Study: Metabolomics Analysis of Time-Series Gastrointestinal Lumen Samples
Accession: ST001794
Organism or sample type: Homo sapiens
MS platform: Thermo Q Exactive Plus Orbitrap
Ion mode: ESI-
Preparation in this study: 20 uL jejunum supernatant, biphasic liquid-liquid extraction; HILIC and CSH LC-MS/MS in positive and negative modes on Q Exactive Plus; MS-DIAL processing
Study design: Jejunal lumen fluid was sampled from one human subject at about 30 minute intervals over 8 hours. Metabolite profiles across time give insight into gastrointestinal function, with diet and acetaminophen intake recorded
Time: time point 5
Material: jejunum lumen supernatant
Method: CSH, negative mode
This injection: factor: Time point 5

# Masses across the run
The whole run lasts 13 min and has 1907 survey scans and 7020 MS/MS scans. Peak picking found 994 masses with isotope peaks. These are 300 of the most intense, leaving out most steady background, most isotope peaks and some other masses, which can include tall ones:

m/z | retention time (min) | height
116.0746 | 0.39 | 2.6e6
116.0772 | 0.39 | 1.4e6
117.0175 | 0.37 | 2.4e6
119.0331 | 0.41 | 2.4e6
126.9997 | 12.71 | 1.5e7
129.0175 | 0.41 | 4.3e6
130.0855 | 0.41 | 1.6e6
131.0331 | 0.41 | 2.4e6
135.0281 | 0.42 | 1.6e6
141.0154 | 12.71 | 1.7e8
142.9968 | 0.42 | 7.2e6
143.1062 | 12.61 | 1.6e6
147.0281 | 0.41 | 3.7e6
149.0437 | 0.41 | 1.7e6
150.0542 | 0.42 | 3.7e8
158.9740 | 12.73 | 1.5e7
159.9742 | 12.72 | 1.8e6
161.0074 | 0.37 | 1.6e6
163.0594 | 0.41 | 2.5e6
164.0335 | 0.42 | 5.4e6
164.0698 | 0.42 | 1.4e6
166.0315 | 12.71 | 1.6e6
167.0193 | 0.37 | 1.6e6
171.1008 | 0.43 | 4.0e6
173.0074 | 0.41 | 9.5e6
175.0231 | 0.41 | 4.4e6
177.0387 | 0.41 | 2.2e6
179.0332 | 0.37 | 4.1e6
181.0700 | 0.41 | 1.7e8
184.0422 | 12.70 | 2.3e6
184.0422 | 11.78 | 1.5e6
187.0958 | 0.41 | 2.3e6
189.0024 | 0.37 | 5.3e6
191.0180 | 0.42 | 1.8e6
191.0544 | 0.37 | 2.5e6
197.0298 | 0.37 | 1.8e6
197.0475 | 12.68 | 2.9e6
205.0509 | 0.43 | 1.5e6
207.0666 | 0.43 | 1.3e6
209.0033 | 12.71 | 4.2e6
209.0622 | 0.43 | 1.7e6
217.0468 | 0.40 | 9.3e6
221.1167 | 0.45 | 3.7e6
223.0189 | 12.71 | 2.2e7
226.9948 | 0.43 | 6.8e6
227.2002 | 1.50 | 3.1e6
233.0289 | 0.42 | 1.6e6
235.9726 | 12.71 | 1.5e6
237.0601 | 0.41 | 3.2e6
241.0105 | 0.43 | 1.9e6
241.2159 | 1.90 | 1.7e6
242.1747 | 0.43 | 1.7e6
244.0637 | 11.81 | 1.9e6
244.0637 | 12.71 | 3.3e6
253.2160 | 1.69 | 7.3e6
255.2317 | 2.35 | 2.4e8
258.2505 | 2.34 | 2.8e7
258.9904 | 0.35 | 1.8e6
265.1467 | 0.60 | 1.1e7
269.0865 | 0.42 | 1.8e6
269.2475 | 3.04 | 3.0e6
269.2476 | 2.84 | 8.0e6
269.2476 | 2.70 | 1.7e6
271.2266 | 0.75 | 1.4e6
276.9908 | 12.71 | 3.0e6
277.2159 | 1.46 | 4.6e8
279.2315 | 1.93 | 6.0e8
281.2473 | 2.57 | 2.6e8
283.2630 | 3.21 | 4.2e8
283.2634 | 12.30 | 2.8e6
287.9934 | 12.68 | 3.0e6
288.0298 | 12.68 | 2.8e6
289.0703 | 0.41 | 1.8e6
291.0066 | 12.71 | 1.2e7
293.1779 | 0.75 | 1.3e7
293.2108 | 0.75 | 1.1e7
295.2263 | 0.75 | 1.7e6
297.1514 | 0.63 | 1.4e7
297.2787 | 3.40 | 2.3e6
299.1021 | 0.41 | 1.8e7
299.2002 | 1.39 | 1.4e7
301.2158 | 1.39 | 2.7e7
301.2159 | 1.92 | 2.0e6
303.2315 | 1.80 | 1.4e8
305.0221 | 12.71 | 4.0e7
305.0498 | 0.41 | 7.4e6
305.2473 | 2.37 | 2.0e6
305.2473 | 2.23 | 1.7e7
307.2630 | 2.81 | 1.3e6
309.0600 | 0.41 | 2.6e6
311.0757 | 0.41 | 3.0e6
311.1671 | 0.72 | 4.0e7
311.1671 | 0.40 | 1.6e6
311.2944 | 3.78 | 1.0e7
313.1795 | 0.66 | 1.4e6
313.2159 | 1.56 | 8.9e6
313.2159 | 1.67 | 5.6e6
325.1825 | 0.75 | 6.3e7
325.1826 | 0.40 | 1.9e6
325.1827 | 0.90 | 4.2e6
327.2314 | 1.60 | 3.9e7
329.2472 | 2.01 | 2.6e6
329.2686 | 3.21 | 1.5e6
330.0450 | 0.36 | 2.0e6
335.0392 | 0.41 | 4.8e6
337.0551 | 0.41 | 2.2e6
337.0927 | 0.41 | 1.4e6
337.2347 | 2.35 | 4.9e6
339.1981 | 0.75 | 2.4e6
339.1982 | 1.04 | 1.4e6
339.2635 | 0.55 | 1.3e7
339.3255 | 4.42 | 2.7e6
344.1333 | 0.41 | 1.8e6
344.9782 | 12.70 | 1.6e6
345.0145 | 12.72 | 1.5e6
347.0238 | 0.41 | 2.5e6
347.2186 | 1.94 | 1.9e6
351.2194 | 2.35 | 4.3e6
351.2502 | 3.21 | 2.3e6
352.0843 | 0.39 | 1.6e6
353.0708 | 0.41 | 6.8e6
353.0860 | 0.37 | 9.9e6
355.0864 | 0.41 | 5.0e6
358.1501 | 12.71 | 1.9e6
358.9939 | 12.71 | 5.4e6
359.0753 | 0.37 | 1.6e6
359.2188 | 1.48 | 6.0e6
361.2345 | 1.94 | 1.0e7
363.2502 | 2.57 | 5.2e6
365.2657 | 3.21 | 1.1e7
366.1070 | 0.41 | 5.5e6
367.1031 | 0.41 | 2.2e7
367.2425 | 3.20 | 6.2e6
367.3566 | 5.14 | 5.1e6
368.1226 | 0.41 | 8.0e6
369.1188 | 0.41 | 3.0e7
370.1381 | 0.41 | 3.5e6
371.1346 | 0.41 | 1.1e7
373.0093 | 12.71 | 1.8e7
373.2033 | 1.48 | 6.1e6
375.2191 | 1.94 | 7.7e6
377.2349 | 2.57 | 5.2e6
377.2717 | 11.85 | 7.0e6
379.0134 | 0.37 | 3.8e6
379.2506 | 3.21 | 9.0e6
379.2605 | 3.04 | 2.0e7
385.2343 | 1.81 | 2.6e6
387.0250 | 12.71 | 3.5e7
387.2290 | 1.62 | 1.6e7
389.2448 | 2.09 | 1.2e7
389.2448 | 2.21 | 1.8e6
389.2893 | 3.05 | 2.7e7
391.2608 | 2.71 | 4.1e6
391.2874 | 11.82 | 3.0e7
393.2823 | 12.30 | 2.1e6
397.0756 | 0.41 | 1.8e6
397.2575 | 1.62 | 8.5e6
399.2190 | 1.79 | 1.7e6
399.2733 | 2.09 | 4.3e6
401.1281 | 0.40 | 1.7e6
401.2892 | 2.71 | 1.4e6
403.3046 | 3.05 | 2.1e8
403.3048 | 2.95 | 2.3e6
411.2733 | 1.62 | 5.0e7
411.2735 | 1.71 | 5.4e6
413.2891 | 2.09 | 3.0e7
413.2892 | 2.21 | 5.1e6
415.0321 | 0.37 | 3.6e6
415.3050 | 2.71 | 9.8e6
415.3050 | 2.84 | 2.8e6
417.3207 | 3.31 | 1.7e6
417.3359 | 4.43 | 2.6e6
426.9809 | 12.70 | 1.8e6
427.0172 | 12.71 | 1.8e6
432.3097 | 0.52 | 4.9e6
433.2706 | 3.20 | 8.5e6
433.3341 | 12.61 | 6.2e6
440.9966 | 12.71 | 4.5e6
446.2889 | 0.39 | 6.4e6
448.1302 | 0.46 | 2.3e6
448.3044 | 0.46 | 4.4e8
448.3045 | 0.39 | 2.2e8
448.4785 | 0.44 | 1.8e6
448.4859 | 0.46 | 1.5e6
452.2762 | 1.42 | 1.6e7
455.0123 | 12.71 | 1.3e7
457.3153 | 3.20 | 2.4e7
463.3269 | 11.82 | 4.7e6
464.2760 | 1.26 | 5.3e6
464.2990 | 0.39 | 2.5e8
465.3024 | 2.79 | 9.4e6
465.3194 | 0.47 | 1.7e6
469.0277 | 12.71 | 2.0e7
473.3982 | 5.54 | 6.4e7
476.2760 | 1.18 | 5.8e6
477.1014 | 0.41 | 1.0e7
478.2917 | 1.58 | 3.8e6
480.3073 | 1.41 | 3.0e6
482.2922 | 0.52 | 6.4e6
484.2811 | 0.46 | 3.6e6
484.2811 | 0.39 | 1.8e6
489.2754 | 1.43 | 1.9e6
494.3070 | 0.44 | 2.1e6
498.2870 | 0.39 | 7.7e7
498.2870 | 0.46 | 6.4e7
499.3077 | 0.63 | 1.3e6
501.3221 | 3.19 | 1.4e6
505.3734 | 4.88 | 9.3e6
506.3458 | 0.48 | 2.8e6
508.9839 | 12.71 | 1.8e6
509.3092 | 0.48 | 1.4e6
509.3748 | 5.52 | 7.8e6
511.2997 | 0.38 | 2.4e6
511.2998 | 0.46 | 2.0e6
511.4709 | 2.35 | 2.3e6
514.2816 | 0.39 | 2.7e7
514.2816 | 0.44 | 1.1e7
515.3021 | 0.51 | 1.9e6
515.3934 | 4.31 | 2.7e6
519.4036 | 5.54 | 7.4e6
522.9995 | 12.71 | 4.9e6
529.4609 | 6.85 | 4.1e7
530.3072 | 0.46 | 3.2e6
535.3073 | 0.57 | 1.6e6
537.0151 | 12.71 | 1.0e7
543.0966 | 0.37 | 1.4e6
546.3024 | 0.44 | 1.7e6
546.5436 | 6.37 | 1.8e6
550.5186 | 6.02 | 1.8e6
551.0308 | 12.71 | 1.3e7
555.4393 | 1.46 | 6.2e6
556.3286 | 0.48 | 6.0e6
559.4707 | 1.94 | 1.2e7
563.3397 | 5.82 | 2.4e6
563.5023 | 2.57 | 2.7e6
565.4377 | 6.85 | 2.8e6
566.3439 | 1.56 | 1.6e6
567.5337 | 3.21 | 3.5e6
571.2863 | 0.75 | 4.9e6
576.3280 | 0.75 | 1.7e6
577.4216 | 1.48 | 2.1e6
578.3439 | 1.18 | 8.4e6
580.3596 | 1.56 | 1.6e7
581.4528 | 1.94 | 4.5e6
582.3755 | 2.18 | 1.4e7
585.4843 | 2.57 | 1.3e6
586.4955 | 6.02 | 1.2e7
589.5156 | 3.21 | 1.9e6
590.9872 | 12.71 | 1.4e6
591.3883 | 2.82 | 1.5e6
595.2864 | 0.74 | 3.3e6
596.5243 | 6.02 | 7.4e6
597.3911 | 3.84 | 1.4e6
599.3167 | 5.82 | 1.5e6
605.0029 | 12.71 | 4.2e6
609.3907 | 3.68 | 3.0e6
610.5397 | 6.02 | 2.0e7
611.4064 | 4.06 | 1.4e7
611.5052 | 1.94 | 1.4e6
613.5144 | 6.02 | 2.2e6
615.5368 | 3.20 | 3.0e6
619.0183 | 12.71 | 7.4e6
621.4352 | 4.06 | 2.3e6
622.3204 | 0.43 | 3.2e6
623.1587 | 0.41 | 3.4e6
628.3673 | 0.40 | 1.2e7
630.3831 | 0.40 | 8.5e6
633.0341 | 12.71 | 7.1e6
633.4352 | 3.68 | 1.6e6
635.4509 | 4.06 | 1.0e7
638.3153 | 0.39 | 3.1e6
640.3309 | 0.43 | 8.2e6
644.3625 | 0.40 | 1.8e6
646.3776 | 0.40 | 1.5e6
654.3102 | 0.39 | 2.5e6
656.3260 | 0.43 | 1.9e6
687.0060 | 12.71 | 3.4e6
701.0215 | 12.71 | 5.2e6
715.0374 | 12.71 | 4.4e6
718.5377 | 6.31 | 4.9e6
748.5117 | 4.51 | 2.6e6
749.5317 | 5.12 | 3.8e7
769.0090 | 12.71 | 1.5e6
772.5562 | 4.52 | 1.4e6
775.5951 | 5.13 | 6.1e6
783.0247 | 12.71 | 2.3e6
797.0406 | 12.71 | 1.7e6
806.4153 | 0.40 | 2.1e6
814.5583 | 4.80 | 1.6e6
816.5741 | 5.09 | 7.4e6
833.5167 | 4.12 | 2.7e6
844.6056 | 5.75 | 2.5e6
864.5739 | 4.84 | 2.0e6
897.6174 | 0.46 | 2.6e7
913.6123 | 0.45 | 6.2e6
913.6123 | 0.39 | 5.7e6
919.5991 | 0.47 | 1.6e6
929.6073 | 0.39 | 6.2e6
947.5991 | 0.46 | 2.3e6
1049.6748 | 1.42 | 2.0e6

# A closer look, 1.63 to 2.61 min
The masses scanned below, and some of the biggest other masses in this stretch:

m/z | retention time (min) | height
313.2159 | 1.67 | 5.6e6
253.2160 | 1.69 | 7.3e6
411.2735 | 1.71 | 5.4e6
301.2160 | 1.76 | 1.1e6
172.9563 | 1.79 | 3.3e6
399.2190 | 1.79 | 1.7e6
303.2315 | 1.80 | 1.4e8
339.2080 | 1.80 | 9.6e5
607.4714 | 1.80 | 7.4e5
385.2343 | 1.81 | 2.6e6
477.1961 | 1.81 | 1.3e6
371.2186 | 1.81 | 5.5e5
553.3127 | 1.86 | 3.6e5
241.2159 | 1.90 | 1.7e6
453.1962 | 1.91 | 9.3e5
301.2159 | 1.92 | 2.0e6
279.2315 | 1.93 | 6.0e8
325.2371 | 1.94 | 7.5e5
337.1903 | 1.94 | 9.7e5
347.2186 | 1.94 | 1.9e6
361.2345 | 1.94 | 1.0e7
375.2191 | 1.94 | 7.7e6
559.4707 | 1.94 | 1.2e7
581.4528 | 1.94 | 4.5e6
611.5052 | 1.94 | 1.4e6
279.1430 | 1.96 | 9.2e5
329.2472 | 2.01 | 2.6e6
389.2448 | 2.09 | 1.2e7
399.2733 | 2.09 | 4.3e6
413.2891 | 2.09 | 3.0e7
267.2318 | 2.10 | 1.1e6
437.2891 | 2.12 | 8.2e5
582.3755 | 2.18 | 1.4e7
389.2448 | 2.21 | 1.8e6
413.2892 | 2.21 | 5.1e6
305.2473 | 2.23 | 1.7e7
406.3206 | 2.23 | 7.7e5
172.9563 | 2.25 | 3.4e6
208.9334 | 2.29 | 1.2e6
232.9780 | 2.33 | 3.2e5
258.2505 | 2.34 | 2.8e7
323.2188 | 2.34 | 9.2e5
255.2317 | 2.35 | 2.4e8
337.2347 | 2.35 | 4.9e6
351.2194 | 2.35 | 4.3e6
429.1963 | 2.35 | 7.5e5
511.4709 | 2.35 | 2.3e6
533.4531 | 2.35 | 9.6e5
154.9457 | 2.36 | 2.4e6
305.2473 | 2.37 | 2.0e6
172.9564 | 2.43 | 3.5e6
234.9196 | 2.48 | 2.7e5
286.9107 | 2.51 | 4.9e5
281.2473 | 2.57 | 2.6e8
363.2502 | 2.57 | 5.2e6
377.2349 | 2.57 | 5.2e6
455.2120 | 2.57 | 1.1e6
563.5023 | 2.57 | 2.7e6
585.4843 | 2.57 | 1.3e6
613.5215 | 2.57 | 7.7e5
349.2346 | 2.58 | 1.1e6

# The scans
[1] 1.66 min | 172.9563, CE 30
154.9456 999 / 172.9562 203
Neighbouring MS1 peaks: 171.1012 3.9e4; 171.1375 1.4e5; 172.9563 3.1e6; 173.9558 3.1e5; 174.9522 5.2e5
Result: The ion is C7H3Cl2O-. Possibly formed in the source. (p = 0.97)

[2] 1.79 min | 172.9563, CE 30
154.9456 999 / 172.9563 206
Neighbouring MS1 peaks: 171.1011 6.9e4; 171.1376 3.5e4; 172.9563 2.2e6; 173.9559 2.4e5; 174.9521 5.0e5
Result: The ion is C7H3Cl2O-. Possibly formed in the source. (p = 0.92)

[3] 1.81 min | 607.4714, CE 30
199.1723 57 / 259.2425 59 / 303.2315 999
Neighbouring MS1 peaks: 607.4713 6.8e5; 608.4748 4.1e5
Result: The ion is C40H63O4-. (p = 0.91).
Annotated peaks: 303.2315: C20H31O2- | 259.2425: C19H31-

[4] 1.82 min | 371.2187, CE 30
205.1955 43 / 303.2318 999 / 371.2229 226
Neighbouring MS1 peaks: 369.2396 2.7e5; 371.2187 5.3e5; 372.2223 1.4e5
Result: The ion is C21H32NaO4-. Another ion of the same compound would help confirm this. (p = 0.92).
Annotated peaks: 303.2318: C20H31O2- (loss of CHNaO2) | 205.1955: C15H25-

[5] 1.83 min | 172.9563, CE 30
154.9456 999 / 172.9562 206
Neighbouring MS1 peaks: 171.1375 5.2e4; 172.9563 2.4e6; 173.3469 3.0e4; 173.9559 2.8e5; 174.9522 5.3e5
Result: The ion is C7H3Cl2O-. Possibly formed in the source. (p = 0.92)

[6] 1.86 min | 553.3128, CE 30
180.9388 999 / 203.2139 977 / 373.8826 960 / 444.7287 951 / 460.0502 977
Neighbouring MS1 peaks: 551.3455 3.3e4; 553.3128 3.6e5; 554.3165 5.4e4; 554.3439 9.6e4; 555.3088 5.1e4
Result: Best ion formula, uncertain: C26H50O10P-. Some main peaks are unassigned, so the spectrum may be mixed.

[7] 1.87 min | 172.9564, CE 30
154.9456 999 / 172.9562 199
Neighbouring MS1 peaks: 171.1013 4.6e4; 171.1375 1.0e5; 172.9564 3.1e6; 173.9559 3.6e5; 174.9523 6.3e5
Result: The ion is C7H3Cl2O-. Possibly formed in the source. (p = 0.92)

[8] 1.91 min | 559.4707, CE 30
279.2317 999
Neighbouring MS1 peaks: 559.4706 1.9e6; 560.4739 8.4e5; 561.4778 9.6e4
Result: The ion is C36H63O4-. (p = 0.91).
Annotated peaks: 279.2317: C18H31O2-

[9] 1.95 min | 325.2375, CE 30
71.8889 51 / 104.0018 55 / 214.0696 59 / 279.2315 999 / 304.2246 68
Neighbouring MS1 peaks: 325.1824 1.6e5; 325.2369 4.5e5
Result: The ion is C19H33O4-. (p = 1.00).
Annotated peaks: 279.2315: C18H31O2- (loss of CH2O2)

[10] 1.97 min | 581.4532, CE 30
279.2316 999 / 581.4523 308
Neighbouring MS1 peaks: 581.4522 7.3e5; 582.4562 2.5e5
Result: Elutes with scan 9, and the two masses fit one molecule, C18H32O2, as [M+HCOO]- there and [2M+Na-2H]- here. The ion is then C36H62NaO4-.
Annotated peaks: 581.4523: precursor | 279.2316: C18H31O2-

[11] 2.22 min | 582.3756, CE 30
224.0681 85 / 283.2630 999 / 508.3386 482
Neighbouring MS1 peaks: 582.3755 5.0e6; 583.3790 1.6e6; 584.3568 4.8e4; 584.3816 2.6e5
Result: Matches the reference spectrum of LPC 18:0: C26H54NO7P, ion [M+CH3COO]-.
Annotated peaks: 508.3386: C25H51NO7P- (loss of C3H6O2) | 283.2630: C18H35O2- | 224.0681: C7H15NO5P-

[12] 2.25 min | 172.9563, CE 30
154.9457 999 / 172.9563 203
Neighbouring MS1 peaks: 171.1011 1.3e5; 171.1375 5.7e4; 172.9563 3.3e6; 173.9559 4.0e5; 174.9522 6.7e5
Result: The ion is C7H3Cl2O-. Possibly formed in the source. (p = 0.96)

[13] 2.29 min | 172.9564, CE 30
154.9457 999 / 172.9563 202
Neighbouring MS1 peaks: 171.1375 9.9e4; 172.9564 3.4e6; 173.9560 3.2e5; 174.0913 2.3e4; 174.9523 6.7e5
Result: The ion is C7H3Cl2O-. Possibly formed in the source. (p = 0.96)

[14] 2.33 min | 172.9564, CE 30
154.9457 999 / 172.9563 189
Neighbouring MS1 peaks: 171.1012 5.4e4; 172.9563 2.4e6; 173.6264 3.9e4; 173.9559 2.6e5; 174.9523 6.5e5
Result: The ion is C7H3Cl2O-. Possibly formed in the source. (p = 0.96)

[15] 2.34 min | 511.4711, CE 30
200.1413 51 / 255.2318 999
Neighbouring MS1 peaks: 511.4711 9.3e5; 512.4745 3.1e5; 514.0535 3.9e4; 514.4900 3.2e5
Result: The ion is C32H63O4-. (p = 0.96).
Annotated peaks: 255.2318: C16H31O2-

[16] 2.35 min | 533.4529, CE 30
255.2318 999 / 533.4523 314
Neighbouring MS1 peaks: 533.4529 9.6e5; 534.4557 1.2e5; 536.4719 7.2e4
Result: The ion is C32H62NaO4-. Another ion of the same compound would help confirm this. (p = 0.94).
Annotated peaks: 533.4523: precursor | 255.2318: C16H31O2-

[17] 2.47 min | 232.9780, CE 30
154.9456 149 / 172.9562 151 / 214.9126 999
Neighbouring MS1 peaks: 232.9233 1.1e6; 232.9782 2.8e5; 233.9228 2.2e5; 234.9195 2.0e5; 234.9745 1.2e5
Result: Likely inorganic or metal-containing ion. (p = 0.80) The spectrum may be mixed.

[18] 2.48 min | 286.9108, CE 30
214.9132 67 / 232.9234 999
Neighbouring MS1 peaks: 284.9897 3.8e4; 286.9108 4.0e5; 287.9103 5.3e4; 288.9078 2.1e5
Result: Formula candidates: C10H5BrClO3-, score 0.55. Top candidate: [M-H]- of C10H6BrClO3. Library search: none.

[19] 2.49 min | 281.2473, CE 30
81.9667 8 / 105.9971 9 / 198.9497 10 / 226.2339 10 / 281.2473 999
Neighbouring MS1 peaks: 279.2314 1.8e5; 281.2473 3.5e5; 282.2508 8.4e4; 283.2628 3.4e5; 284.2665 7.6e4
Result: Best ion formula, uncertain: C18H33O2-.

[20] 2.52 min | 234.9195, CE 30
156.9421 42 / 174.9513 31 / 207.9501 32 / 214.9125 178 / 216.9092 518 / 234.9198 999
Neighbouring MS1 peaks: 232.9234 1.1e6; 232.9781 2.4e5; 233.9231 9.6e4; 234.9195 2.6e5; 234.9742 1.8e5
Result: Losses from the precursor: H2O to 216.9092, HF to 214.9125. Formula: undetermined. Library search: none.

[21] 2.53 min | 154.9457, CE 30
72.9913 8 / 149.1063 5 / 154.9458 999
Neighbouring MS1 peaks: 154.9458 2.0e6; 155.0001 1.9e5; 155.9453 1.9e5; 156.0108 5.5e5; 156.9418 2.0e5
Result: Best ion formula, uncertain: C7HCl2-. Possibly formed in the source.

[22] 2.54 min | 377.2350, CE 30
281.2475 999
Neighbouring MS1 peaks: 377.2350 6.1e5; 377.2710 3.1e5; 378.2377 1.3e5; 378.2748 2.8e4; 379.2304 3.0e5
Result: Best ion formula, uncertain: C19H37O5S-. This scan alone may not settle the call. (p = 0.77).
Structure candidates for C19H38O5S [M-H]-, most likely first: 1-methoxy-1-oxooctadecane-2-sulfonic acid, CCCCCCCCCCCCCCCCC(C(=O)OC)S(=O)(=O)O, p=0.15 | 18-methoxy-18-oxooctadecane-9-sulfonic acid, CCCCCCCCC(CCCCCCCCC(=O)OC)S(=O)(=O)O, p=0.04 | none of these, p=0.81
Annotated peaks: 281.2475: C18H33O2- (loss of CH4O3S)

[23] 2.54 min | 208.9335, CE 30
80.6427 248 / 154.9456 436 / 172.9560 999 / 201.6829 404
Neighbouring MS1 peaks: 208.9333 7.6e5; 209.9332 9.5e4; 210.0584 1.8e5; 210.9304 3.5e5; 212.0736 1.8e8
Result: C7H4Cl3O-; most likely C7H5Cl3O as [M-H]-. No structure assigned. This scan alone may not settle the call. (p = 0.73).
Annotated peaks: 172.9560: C7H3Cl2O- (loss of HCl)

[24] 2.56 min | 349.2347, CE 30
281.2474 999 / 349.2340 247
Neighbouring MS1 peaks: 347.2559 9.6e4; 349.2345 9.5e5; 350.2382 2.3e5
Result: Elutes with scan 19, and the two masses fit one molecule, C18H34O2, as [M-H]- there and [M-H+HCOONa]- here. That would make the ion C19H34NaO4-.
Annotated peaks: 349.2340: precursor | 281.2474: C18H33O2- (loss of CHNaO2)

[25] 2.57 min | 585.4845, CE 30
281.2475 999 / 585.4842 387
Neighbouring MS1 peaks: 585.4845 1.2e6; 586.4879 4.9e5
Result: Appears at about the same time as scan 19, and the two masses fit one molecule, C18H34O2, as [M-H]- there and [2M+Na-2H]- here. From this scan alone: Likely FAHFA 36:1, CCCCCCCCC=CCCCCCCCC(=O)OC(CCCCCCCCC)CCCCCCCC(=O)O or a close isomer (C36H68O4, [M+Na-2H]-). Another ion of the same compound would help confirm this. (p = 0.73).
Annotated peaks: 585.4842: precursor | 281.2475: C18H33O2-

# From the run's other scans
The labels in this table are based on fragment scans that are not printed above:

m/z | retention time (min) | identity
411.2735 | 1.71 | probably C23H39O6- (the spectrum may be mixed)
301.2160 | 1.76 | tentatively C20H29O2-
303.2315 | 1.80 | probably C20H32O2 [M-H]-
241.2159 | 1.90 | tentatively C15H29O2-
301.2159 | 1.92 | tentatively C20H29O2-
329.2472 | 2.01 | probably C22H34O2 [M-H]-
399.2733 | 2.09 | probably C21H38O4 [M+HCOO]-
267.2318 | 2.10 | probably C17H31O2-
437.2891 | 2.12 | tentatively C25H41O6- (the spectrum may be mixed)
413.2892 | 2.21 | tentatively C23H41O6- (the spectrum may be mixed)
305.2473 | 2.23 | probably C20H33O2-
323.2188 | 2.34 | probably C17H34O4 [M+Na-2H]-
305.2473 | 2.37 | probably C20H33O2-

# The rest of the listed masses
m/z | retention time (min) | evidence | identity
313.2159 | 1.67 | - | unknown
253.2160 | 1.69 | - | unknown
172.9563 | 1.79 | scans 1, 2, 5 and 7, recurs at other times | probably C7H3Cl2O- (perhaps background, or a peak's tail)
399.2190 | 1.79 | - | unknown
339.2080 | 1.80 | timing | probably [M+Cl]- of the molecule that gives 303.2315 (C20H32O2)
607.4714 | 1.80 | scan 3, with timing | probably [2M-H]- of the molecule that gives 303.2315 (C20H32O2)
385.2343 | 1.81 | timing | probably [M-H+CH3COONa]- of the molecule that gives 303.2315 (C20H32O2)
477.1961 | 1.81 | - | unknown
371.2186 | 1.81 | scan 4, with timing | probably [M-H+HCOONa]- of the molecule that gives 303.2315 (C20H32O2)
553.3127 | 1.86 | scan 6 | tentatively C26H50O10P- (the spectrum may be mixed)
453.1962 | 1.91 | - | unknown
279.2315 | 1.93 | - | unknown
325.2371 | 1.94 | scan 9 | C19H33O4-, which with 347.2186, 361.2345, 559.4707 and 581.4528 fits [M+HCOO]- of C18H32O2
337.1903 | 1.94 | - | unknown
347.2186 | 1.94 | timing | probably [M-H+HCOONa]- of the molecule that gives 325.2371 (C18H32O2)
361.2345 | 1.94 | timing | probably [M-H+CH3COONa]- of the molecule that gives 325.2371 (C18H32O2)
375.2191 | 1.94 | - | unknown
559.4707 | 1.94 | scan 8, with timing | probably [2M-H]- of the molecule that gives 325.2371 (C18H32O2)
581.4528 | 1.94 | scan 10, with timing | probably [2M+Na-2H]- of the molecule that gives 325.2371 (C18H32O2)
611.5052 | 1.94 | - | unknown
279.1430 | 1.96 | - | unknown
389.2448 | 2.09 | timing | probably [M+Cl]- of the molecule that gives 399.2733 (C21H38O4)
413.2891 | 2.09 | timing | probably [M+CH3COO]- of the molecule that gives 399.2733 (C21H38O4)
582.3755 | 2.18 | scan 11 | putatively LPC 18:0, C26H54NO7P [M+CH3COO]-
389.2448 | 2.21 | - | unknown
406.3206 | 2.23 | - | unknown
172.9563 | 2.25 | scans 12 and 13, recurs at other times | probably C7H3Cl2O- (perhaps background, or a peak's tail)
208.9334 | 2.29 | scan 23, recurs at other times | probably C7H5Cl3O [M-H]- (perhaps background, or a peak's tail)
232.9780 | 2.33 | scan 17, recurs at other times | probably an inorganic or metal-containing ion (perhaps background, or a peak's tail)
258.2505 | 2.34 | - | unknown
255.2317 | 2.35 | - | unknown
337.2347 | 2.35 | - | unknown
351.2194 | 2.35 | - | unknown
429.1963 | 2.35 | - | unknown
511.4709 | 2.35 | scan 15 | C32H63O4-
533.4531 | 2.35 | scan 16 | probably C32H62NaO4-
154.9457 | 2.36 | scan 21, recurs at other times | tentatively C7HCl2- (perhaps background, or a peak's tail)
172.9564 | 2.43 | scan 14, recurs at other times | probably C7H3Cl2O- (perhaps background, or a peak's tail)
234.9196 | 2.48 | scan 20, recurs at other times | unknown (perhaps background, or a peak's tail)
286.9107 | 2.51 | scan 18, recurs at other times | unknown (perhaps background, or a peak's tail)
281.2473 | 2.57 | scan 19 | tentatively C18H33O2-, which with 349.2346 and 363.2502 fits [M-H]- of C18H34O2
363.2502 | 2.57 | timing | probably [M-H+CH3COONa]- of the molecule that gives 281.2473 (tentatively C18H34O2)
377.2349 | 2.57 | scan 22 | tentatively C19H37O5S-
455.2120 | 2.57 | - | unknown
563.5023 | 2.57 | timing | probably [M-H]- of the molecule that gives 585.4843 (likely FAHFA 36:1 or an isomer)
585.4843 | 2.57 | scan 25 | likely FAHFA 36:1 or an isomer, C36H68O4 [M+Na-2H]-
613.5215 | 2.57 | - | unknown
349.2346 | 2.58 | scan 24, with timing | probably [M-H+HCOONa]- of the molecule that gives 281.2473 (tentatively C18H34O2)

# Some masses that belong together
- At 1.80 min, 5 masses probably come from one molecule, C20H32O2: 303.2315 [M-H]-, 339.2080 [M+Cl]-, 371.2186 [M-H+HCOONa]-, 385.2343 [M-H+CH3COONa]- and 607.4714 [2M-H]-.
- At 1.94 min, 5 masses probably come from one molecule, C18H32O2: 325.2371 [M+HCOO]-, 347.2186 [M-H+HCOONa]-, 361.2345 [M-H+CH3COONa]-, 559.4707 [2M-H]- and 581.4528 [2M+Na-2H]-.
- At 2.09 min, 3 masses probably come from one molecule, C21H38O4: 399.2733 [M+HCOO]-, 413.2891 [M+CH3COO]- and 389.2448 [M+Cl]-.
- At 2.57 min, 2 masses probably come from one molecule, likely FAHFA 36:1 or an isomer (C36H68O4): 585.4843 [M+Na-2H]- and 563.5023 [M-H]-.
- At 2.57 min, 3 masses probably come from one molecule, C18H34O2: 281.2473 [M-H]-, 349.2346 [M-H+HCOONa]- and 363.2502 [M-H+CH3COONa]-.